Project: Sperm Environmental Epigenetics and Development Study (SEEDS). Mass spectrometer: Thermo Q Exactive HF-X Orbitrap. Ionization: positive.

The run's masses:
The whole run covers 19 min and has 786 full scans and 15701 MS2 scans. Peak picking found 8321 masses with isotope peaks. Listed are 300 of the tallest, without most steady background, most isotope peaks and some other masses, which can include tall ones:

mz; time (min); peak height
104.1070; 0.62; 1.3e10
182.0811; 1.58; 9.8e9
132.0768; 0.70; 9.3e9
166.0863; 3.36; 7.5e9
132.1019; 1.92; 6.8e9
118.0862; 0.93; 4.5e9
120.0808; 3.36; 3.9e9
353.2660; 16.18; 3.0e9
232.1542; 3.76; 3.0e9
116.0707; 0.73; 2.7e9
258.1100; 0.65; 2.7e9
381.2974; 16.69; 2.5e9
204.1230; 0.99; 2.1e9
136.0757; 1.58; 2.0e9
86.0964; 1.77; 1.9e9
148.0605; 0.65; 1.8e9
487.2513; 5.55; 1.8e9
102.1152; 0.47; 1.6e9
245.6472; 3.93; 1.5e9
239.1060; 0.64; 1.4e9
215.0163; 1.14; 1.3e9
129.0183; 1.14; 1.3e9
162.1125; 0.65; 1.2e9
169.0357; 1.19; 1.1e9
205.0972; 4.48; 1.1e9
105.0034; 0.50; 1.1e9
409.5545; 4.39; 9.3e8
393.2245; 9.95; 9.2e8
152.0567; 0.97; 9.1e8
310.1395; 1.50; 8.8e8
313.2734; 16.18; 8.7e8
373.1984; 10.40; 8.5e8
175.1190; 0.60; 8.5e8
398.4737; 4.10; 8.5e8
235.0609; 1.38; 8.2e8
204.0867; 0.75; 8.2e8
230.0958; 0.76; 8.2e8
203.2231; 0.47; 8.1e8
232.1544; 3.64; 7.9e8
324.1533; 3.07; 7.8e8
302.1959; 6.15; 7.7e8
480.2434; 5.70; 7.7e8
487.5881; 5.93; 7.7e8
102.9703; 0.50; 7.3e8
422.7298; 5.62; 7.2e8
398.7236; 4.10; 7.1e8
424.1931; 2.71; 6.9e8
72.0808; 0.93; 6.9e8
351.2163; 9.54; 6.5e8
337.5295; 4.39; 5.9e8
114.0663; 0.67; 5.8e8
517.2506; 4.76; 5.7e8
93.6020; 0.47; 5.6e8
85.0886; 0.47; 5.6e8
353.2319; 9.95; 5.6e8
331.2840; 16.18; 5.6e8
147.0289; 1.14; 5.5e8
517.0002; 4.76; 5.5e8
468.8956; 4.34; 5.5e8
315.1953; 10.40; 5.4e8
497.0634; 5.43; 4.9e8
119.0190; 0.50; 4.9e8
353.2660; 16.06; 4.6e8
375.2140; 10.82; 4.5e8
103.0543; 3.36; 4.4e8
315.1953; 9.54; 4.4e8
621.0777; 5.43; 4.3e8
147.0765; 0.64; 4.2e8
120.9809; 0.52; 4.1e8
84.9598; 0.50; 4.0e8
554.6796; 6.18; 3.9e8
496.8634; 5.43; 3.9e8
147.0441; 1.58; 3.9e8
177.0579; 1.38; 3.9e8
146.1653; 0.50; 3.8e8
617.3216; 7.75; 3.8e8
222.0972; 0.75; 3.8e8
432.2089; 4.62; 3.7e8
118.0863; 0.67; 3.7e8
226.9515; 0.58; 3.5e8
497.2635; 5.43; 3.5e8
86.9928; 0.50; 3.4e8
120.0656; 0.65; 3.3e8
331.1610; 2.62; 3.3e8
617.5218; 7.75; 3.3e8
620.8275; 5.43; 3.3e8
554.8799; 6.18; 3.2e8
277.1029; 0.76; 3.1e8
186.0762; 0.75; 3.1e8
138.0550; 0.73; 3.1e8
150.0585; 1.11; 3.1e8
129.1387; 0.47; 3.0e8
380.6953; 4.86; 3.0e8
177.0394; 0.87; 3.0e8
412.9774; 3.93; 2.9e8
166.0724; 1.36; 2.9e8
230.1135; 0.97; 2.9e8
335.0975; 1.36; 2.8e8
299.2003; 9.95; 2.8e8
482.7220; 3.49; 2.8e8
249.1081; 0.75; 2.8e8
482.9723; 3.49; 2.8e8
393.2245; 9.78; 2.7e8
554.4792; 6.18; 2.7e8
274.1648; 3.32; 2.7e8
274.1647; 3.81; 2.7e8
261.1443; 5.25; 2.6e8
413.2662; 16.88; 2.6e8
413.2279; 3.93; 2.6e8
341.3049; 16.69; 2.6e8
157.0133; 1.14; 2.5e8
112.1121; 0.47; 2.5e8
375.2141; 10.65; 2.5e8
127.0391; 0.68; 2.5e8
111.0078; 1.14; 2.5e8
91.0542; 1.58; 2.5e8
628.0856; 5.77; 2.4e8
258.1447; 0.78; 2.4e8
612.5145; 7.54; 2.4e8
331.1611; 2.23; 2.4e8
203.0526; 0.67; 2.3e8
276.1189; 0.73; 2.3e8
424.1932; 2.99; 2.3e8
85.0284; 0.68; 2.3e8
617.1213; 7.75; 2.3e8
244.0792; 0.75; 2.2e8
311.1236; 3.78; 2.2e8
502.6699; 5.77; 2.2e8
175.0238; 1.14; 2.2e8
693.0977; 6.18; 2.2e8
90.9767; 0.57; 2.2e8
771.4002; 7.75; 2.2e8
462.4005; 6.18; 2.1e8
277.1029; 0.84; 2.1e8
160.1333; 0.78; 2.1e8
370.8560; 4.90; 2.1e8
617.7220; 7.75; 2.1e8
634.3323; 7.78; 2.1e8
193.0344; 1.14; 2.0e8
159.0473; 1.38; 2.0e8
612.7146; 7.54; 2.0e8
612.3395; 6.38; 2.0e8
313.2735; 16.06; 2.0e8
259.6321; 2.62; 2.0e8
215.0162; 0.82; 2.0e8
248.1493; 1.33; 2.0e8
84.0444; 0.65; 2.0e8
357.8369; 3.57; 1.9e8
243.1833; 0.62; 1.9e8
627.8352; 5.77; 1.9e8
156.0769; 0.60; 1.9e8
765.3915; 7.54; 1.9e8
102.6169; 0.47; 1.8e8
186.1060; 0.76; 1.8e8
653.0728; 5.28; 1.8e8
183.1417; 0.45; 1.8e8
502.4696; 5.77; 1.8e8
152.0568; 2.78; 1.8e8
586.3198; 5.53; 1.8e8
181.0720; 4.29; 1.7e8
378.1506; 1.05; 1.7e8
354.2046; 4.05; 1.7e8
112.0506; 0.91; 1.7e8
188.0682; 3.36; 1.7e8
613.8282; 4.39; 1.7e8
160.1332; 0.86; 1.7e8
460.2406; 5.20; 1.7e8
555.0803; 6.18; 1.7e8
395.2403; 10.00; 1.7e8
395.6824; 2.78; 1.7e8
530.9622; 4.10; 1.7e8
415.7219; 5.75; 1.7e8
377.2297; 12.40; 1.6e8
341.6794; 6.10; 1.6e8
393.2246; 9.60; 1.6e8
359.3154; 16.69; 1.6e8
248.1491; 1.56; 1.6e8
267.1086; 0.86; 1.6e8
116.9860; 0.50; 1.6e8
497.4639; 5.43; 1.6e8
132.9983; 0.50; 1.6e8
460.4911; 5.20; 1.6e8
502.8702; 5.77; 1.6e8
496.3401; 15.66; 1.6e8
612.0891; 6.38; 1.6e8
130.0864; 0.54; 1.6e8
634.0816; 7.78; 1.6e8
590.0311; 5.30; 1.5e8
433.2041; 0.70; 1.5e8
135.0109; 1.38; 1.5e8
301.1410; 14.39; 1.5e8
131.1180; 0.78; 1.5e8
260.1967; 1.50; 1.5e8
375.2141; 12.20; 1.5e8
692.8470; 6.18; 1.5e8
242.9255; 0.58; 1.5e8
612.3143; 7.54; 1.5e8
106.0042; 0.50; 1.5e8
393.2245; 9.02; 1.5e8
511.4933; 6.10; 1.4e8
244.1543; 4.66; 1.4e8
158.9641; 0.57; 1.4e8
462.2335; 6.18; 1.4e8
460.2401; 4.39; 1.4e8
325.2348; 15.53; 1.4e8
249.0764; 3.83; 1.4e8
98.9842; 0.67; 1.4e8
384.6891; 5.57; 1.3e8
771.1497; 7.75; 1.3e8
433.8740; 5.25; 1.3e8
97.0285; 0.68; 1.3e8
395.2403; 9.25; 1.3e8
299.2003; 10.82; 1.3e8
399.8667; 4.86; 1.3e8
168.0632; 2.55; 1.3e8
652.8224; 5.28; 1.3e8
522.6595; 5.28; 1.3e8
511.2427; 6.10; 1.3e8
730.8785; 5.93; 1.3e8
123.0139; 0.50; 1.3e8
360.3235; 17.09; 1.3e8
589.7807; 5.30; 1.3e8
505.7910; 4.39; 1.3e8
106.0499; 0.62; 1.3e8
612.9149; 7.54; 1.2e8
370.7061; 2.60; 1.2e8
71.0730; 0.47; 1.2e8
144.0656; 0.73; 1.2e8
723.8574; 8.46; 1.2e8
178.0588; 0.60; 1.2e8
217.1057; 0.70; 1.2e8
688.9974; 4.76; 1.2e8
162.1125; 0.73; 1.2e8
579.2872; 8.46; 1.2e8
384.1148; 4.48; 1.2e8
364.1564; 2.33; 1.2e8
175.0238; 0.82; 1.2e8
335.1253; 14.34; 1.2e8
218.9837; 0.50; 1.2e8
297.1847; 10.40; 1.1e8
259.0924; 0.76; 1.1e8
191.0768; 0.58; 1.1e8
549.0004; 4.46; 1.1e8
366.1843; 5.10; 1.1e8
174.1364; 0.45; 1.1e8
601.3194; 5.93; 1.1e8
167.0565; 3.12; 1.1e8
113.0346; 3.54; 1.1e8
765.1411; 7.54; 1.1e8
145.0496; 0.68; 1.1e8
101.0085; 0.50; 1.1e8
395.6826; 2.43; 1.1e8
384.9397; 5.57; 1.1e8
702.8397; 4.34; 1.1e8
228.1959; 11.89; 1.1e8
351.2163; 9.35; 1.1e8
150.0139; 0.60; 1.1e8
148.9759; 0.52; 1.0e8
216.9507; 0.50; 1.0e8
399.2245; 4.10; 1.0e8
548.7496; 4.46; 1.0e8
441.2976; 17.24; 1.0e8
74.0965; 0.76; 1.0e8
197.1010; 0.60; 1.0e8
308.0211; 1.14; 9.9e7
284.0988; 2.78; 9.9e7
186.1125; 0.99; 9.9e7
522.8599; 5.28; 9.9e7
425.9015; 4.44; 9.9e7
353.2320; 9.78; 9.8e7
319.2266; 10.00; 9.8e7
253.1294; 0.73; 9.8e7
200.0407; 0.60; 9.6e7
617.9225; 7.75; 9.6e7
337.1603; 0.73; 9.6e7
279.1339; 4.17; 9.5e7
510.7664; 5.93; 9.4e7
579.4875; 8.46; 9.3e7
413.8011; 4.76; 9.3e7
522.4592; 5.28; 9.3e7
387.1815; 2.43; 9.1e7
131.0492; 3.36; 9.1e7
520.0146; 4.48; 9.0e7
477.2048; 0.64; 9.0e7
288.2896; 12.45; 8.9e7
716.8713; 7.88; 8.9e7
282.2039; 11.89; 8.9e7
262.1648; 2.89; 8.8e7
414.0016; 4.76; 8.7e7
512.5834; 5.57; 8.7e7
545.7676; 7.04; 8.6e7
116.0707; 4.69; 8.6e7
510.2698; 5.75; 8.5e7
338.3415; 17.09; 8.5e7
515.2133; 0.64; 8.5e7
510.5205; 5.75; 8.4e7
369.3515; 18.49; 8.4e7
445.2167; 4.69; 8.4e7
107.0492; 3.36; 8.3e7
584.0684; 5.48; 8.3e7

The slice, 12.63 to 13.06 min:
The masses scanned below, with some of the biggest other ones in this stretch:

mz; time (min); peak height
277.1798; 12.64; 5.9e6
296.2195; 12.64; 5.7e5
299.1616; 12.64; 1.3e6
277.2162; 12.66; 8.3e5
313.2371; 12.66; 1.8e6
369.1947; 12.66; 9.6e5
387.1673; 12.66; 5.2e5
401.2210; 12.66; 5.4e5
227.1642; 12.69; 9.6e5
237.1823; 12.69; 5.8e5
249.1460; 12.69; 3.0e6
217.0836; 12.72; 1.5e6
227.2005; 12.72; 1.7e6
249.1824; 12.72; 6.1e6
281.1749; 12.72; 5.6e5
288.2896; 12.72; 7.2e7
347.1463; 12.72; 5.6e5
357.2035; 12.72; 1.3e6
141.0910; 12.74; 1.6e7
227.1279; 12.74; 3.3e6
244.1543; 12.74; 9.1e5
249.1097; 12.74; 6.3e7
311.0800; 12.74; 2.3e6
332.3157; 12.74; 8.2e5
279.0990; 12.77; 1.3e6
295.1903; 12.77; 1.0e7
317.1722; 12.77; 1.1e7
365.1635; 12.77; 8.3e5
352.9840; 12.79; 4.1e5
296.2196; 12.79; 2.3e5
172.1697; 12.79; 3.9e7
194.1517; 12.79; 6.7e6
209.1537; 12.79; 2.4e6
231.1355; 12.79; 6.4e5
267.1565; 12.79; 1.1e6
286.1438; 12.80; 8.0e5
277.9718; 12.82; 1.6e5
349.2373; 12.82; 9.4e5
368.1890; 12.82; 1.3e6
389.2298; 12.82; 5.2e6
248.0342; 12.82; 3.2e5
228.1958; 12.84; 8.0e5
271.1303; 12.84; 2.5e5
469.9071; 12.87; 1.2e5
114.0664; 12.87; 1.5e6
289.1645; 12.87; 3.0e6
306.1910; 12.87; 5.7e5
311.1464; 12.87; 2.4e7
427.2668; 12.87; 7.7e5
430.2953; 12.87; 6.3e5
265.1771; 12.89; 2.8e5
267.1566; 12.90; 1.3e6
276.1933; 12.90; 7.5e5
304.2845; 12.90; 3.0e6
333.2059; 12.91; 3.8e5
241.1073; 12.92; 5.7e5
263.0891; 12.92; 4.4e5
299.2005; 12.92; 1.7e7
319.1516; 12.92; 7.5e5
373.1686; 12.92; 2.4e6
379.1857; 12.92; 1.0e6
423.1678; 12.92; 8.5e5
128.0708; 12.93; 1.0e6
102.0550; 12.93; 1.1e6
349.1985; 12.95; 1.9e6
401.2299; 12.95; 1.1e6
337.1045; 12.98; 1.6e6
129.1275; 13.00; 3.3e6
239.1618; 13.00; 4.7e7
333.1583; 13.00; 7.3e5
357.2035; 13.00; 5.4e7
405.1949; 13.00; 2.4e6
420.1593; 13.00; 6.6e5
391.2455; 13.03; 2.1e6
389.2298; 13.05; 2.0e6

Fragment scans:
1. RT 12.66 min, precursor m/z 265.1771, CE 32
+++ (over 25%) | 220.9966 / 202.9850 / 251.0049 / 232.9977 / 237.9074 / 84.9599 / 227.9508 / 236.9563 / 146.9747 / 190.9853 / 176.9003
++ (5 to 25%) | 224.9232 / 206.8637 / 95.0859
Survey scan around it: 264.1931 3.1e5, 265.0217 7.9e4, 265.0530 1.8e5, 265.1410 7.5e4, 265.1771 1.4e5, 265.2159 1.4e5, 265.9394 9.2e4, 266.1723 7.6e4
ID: Low-mass fragments fit 95.0859 C7H11+. The spectrum may be mixed.

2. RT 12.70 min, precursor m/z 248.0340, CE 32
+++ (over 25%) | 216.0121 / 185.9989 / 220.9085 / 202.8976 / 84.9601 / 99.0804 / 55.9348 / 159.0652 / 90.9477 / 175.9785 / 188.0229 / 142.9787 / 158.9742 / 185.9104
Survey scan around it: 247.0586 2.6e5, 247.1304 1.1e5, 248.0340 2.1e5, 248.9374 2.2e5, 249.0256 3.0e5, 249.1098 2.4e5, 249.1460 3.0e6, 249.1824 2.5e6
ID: Reads as inorganic or metal-containing ion.

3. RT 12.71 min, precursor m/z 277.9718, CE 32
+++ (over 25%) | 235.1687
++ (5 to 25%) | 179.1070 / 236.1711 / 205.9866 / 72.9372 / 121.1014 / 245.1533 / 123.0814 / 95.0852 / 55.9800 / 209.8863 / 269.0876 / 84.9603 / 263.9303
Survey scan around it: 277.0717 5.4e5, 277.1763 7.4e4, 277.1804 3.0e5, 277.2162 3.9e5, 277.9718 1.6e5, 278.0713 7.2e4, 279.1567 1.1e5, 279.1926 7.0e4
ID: Reads as inorganic or metal-containing ion. This scan alone may not settle the call. The spectrum may be mixed.

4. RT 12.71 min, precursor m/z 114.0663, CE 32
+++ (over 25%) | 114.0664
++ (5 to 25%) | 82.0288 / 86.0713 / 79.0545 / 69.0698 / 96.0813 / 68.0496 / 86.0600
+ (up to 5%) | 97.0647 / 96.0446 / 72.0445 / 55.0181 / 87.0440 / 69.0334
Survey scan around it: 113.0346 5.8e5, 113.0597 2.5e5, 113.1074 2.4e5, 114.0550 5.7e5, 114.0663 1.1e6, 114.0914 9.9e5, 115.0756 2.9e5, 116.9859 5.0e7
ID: Composition C4H8N3O+; not identified further. The spectrum may be mixed.

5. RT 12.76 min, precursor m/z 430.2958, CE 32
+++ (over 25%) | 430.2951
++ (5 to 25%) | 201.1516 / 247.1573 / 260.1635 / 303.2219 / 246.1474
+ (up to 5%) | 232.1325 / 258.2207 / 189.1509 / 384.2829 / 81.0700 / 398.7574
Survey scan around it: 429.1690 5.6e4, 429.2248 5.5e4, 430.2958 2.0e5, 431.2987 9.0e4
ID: Composition C26H40NO4+; not identified further.

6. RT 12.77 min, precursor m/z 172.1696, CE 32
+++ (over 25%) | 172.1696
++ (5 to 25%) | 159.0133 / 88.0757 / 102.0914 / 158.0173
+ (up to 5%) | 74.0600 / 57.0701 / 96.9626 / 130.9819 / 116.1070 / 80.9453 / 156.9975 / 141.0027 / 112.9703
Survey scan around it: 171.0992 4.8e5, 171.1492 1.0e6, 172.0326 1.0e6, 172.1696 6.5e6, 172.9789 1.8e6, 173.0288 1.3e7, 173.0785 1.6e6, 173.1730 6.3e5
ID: Composition C10H22NO+; not identified further.

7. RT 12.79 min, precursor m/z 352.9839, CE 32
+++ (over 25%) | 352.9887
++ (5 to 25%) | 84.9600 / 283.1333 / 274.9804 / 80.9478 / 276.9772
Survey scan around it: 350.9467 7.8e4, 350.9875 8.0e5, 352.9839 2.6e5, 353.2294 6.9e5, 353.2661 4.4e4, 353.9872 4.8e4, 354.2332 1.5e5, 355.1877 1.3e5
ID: Reads as inorganic or metal-containing ion. The spectrum may be mixed.

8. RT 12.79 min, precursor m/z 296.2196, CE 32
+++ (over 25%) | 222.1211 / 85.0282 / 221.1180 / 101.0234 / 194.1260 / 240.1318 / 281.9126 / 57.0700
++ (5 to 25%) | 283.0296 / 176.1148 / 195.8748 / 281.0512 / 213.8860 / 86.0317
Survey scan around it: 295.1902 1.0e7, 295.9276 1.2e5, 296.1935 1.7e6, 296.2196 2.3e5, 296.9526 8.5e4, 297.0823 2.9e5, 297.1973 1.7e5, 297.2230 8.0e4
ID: Reads as inorganic or metal-containing ion. This scan alone may not settle the call. The spectrum may be mixed.

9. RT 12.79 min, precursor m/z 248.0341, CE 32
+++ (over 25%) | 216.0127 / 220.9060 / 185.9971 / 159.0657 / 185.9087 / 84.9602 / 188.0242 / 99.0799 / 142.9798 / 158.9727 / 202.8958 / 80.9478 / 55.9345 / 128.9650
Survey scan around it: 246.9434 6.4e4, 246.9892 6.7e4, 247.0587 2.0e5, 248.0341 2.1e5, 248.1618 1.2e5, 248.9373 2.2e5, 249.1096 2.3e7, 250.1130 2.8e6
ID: Reads as inorganic or metal-containing ion. The spectrum may be mixed.

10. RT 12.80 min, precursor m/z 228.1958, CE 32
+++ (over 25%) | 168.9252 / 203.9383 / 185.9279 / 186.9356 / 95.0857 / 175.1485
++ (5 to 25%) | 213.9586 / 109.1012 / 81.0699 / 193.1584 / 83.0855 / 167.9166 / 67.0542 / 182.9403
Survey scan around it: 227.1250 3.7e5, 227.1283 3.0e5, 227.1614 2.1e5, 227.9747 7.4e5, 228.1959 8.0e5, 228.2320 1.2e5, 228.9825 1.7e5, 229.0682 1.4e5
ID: Best ion formula, uncertain: C13H26NO2+. The call may need more than this one scan. Much of the strong signal is not assigned to this ion. The spectrum may be mixed.

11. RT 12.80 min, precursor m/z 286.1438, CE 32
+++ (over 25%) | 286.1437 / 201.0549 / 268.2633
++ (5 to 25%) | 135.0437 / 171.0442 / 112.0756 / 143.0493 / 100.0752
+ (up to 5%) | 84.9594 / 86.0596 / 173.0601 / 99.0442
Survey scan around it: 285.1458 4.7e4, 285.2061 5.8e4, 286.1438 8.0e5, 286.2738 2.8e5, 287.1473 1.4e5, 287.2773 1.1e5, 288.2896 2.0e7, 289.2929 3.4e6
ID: Composition C17H20NO3+; not identified further.
Assigned peaks: 286.1437 = precursor; 201.0549 = C12H9O3+ (loss of C5H11N); 171.0442 = C11H7O2+; 143.0493 = C10H7O+; 135.0437 = C8H7O2+; 112.0756 = C6H10NO+; 100.0752 = C5H10NO+; 86.0596 = C4H8NO+

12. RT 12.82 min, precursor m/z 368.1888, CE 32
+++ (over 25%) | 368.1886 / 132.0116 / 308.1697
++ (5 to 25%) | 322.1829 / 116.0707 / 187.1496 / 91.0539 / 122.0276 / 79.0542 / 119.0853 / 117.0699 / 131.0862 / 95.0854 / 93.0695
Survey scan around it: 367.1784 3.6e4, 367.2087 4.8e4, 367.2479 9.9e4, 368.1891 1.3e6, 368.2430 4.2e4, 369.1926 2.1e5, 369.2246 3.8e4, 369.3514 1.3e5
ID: C19H30NO4S+; most likely C19H29NO4S as [M+H]+. No structure assigned.
Assigned peaks: 368.1886 = precursor; 322.1829 = C18H28NO2S+ (loss of CH2O2); 132.0116 = C4H6NO2S+; 131.0862 = C10H11+; 122.0276 = C3H8NO2S+; 119.0853 = C9H11+; 117.0699 = C9H9+; 116.0707 = C5H10NO2+; 95.0854 = C7H11+; 93.0695 = C7H9+; 91.0539 = C7H7+; 79.0542 = C6H7+

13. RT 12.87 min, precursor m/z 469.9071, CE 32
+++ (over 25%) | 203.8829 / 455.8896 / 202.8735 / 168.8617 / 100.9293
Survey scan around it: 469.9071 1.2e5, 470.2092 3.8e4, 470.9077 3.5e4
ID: Reads as inorganic or metal-containing ion.

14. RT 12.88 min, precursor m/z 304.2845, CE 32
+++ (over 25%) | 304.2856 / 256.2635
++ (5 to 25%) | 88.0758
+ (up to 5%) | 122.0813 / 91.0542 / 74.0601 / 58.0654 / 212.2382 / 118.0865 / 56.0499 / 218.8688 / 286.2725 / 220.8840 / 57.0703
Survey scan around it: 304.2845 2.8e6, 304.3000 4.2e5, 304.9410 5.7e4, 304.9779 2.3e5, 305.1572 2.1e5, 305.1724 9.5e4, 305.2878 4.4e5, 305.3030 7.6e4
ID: Composition C17H38NO3+; not identified further.
Assigned peaks: 304.2856 = precursor; 256.2635 = C16H34NO+ (loss of CH4O2); 212.2382 = C14H30N+ (loss of C3H8O3); 122.0813 = C4H12NO3+; 118.0865 = C5H12NO2+; 91.0542 = C7H7+; 88.0758 = C4H10NO+; 74.0601 = C3H8NO+; 58.0654 = C3H8N+; 57.0703 = C4H9+; 56.0499 = C3H6N+

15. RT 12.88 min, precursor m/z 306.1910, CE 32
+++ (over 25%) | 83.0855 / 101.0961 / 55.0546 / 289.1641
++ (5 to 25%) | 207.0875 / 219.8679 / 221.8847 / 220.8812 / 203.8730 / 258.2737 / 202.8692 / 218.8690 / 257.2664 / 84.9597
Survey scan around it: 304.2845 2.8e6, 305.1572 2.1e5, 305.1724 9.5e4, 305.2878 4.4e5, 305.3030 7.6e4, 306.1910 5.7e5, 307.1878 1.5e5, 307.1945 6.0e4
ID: C14H28NO6+; most likely C14H24O6 as [M+NH4]+. No structure assigned.
Assigned peaks: 289.1641 = C14H25O6+ (loss of NH3); 101.0961 = C6H13O+; 83.0855 = C6H11+; 55.0546 = C4H7+
Ranked candidates for C14H24O6 [M+NH4]+: 1,3,10,12-tetraoxacyclooctadecane-2,11-dione, O=C1OCCCCCCOC(=O)OCCCCCCO1 49%; 6,14-dimethyl-1,3,9,11-tetraoxacyclohexadecane-2,10-dione, CC1CCOC(=O)OCCC(C)CCOC(=O)OCC1 7%; something else 44%

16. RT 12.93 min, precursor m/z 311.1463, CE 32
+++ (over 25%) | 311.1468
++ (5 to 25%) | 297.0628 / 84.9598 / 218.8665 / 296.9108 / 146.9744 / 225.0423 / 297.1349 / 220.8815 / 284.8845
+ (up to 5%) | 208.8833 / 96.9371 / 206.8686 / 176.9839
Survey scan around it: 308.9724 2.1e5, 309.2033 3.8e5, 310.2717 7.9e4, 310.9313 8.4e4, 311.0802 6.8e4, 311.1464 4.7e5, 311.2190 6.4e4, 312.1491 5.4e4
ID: Appears at about the same time as scan 15, and the two masses fit one molecule, C14H24O6, as [M+NH4]+ there and [M+Na]+ here. That would make the ion C14H24NaO6+.

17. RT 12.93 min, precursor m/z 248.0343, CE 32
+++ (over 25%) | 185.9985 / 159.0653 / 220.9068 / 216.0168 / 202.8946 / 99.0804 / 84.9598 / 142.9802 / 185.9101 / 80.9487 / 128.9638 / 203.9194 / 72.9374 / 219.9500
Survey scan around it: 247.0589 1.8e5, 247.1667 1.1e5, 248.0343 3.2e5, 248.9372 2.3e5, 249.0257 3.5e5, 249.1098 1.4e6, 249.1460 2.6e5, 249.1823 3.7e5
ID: Reads as inorganic or metal-containing ion.

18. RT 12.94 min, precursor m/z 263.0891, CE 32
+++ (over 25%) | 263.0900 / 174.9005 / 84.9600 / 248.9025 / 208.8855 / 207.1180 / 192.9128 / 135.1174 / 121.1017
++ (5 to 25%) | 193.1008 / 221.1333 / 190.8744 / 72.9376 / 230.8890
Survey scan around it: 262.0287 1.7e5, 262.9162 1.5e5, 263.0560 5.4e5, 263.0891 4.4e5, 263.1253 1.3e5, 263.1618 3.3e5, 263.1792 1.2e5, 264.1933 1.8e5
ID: Low-mass fragments fit 135.1174 C10H15+, 121.1017 C9H13+. The spectrum may be mixed.

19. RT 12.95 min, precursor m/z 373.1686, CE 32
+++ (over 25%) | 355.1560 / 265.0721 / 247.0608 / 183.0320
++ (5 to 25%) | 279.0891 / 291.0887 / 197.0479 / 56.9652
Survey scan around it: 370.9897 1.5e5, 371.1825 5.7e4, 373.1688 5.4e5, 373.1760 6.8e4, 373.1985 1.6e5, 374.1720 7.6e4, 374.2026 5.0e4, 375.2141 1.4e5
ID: Probably not a sample metabolite as such: calcium adduct ion, CaC17H32NO3Cl+.

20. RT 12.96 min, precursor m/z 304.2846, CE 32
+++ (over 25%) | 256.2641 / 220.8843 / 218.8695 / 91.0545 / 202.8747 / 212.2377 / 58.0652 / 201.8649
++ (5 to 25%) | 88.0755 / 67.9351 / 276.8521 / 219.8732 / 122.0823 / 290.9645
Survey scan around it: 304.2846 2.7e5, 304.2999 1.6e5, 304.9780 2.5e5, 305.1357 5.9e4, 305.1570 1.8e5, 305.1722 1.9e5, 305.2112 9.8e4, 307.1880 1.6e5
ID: Low-mass fragments fit 91.0545 C7H7+, 88.0755 C4H10NO+, 58.0652 C3H8N+. Commonly read as 91.0545 (benzyl or tropylium), though other structures fit. The spectrum may be mixed.

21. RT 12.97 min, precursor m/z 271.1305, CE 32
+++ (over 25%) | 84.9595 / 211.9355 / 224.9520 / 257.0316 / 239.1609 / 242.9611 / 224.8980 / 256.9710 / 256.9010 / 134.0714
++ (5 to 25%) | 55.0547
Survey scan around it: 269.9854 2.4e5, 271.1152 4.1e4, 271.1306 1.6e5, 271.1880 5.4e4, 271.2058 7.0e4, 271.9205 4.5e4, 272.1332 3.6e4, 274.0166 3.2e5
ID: Low-mass fragments fit 134.0714 C7H8N3+, 55.0547 C4H7+. The spectrum may be mixed.

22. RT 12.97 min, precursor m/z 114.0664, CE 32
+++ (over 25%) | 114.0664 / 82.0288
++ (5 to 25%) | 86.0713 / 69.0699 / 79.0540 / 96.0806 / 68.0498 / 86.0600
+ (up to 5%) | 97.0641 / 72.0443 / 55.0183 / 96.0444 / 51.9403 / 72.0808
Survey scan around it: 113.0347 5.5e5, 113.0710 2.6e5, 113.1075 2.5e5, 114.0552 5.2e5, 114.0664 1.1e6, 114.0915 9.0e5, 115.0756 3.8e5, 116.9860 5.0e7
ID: Composition C4H8N3O+; not identified further. The spectrum may be mixed.

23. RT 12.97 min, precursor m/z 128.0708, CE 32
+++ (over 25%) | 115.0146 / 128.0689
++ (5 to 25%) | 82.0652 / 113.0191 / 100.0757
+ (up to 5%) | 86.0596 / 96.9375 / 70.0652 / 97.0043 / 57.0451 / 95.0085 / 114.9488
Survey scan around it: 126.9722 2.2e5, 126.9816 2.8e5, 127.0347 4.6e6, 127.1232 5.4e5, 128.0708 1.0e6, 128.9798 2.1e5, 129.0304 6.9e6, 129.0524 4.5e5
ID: Composition C6H10NO2+; not identified further. This scan alone may not settle the call. Much of the strong signal is not assigned to this ion.

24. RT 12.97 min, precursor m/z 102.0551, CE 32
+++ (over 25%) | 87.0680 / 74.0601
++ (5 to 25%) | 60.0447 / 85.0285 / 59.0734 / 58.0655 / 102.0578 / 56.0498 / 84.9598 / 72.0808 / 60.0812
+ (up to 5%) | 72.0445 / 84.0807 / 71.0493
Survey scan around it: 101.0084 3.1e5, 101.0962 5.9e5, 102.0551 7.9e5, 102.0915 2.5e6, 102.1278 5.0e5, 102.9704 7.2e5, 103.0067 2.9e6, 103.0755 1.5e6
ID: C4H8NO2+; most likely C4H7NO2 as [M+H]+. No structure assigned. The spectrum may be mixed.

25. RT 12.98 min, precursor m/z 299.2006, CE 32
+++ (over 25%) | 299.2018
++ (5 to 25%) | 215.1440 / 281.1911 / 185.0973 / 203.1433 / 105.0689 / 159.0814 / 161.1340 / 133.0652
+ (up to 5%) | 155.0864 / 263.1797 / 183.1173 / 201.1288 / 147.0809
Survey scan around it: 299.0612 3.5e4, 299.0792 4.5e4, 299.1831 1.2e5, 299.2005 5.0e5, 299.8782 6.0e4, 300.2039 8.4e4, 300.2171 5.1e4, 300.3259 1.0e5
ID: [M+H-H2O]+ of C20H28O3; a weak lead is 15-deoxy-PGJ2, CCCCCC=CC=C1C(=O)C=CC1CC=CCCCC(=O)O or something close to it.
Assigned peaks: 299.2018 = precursor; 281.1911 = C20H25O+ (loss of H2O); 263.1797 = C20H23+ (loss of 2 H2O); 215.1440 = C15H19O+ (loss of C5H8O); 203.1433 = C14H19O+ (loss of C6H8O); 183.1173 = C14H15+; 159.0814 = C11H11O+; 155.0864 = C12H11+; 147.0809 = C10H11O+; 133.0652 = C9H9O+
Ranked candidates for C20H28O3 [M+H-H2O]+: 15-deoxy-PGJ2, CCCCCC=CC=C1C(=O)C=CC1CC=CCCCC(=O)O 48%; 15-deoxy-Delta(12,14)-prostaglandin A2, CCCCCC=CC=C1C=CC(=O)C1CC=CCCCC(=O)O 16%; something else 36%

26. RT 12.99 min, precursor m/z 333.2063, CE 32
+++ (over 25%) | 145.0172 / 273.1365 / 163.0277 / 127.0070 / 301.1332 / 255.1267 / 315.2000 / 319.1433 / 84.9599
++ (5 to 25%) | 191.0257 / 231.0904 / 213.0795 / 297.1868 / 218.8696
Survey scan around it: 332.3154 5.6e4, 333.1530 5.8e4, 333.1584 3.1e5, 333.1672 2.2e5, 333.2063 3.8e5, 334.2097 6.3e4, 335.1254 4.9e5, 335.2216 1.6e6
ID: Not annotated. The spectrum may be mixed.

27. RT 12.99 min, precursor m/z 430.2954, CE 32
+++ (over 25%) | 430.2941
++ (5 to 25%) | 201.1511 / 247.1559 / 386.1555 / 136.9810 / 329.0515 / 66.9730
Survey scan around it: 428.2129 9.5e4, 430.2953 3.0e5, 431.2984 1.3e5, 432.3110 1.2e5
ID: Composition C26H40NO4+; not identified further. This scan alone may not settle the call.

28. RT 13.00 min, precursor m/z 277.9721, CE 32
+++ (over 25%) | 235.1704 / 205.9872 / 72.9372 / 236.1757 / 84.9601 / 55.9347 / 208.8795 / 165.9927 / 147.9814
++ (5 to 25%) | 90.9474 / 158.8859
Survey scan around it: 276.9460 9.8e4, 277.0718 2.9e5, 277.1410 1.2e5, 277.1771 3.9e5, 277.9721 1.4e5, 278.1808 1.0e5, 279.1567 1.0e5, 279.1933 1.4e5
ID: Reads as inorganic or metal-containing ion. This scan alone may not settle the call.

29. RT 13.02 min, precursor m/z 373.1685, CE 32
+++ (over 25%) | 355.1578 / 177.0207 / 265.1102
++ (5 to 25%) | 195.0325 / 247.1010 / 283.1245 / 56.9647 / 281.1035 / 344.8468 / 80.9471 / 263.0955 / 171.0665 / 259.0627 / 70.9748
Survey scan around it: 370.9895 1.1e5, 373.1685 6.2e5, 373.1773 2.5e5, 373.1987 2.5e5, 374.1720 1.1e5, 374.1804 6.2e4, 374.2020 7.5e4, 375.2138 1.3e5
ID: Probably not a sample metabolite as such: calcium adduct ion, CaC17H32NO3Cl+.

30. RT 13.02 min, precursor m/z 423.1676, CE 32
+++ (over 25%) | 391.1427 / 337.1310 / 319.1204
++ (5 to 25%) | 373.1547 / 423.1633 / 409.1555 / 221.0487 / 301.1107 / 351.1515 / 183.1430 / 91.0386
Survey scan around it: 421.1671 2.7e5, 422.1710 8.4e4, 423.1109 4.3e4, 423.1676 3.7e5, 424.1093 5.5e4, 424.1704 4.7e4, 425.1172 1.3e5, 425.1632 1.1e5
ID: Neutral losses: CH4O to 391.1427. Low-mass fragments fit 91.0386 C3H7O3+. Tentative formulas, best first: C16H34NaO7P2+ 0.32.

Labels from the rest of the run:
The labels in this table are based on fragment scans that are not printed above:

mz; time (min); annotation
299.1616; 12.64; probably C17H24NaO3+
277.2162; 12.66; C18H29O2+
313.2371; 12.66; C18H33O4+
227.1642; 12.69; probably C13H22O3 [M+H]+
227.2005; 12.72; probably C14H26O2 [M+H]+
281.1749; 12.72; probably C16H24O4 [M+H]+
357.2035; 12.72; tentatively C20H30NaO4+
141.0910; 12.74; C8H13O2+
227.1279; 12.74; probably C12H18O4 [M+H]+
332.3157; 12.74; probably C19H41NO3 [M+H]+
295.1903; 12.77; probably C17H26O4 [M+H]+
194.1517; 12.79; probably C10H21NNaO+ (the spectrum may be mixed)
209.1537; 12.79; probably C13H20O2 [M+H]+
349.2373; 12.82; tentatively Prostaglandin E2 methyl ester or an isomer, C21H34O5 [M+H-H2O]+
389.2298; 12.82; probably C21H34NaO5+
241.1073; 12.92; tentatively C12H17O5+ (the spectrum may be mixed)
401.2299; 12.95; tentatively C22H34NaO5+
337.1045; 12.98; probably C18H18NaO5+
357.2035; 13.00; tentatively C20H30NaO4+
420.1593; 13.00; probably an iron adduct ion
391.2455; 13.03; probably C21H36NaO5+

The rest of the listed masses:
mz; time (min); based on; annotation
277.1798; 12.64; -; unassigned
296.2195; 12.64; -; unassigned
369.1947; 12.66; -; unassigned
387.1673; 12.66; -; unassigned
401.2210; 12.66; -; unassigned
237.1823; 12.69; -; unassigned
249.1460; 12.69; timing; probably [M+Na]+ of the molecule that gives 227.1642 (C13H22O3)
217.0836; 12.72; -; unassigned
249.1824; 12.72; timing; probably [M+Na]+ of the molecule that gives 227.2005 (C14H26O2)
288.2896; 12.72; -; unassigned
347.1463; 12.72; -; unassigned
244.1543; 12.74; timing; probably [M+NH4]+ of the molecule that gives 227.1279 (C12H18O4)
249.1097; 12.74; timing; probably [M+Na]+ of the molecule that gives 227.1279 (C12H18O4)
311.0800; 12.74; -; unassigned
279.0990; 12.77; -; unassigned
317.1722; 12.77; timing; probably [M+Na]+ of the molecule that gives 295.1903 (C17H26O4)
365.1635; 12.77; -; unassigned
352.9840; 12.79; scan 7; probably an inorganic or metal-containing ion
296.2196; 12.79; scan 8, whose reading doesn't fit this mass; unassigned
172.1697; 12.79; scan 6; probably C10H22NO+
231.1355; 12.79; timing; probably [M+Na]+ of the molecule that gives 209.1537 (C13H20O2)
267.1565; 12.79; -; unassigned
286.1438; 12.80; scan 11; C17H20NO3+
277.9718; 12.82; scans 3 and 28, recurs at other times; probably an inorganic or metal-containing ion (perhaps background, or a peak's tail)
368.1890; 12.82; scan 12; probably C19H29NO4S [M+H]+
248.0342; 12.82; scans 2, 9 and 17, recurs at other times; probably an inorganic or metal-containing ion (perhaps background, or a peak's tail)
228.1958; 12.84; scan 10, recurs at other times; tentatively C13H26NO2+ (the spectrum may be mixed) (perhaps background, or a peak's tail)
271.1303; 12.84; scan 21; unassigned
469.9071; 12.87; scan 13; probably an inorganic or metal-containing ion
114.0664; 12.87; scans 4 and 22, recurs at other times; probably C4H8N3O+ (the spectrum may be mixed) (perhaps background, or a peak's tail)
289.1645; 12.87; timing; probably [M+H]+ of the molecule that gives 306.1910 (C14H24O6)
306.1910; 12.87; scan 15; probably C14H24O6 [M+NH4]+
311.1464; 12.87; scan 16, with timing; probably [M+Na]+ of the molecule that gives 306.1910 (C14H24O6)
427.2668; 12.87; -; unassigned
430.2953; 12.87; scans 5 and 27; probably C26H40NO4+
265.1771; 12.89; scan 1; unassigned
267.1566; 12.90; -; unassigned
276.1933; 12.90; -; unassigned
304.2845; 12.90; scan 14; C17H38NO3+
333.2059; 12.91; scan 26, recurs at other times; unassigned (perhaps background, or a peak's tail)
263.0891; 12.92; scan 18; unassigned
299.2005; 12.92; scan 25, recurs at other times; tentatively 15-deoxy-PGJ2 or an isomer, C20H28O3 [M+H-H2O]+ (perhaps background, or a peak's tail)
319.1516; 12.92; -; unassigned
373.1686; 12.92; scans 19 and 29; probably a calcium adduct ion
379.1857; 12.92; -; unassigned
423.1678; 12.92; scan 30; unassigned
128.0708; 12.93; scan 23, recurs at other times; probably C6H10NO2+ (the spectrum may be mixed) (perhaps background, or a peak's tail)
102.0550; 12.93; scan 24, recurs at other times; probably C4H7NO2 [M+H]+ (the spectrum may be mixed) (perhaps background, or a peak's tail)
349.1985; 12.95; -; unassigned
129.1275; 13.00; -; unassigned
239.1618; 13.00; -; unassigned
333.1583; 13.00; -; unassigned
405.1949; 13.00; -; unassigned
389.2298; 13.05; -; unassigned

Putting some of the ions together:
- At 12.69 min, 2 masses probably come from one molecule, C13H22O3: 227.1642 [M+H]+ and 249.1460 [M+Na]+.
- At 12.72 min, 2 masses probably come from one molecule, C14H26O2: 227.2005 [M+H]+ and 249.1824 [M+Na]+.
- At 12.74 min, 3 masses probably come from one molecule, C12H18O4: 227.1279 [M+H]+, 249.1097 [M+Na]+ and 244.1543 [M+NH4]+.
- At 12.77 min, 2 masses probably come from one molecule, C17H26O4: 295.1903 [M+H]+ and 317.1722 [M+Na]+.
- At 12.79 min, 2 masses probably come from one molecule, C13H20O2: 209.1537 [M+H]+ and 231.1355 [M+Na]+.
- At 12.87 min, 3 masses probably come from one molecule, C14H24O6: 306.1910 [M+NH4]+, 289.1645 [M+H]+ and 311.1464 [M+Na]+.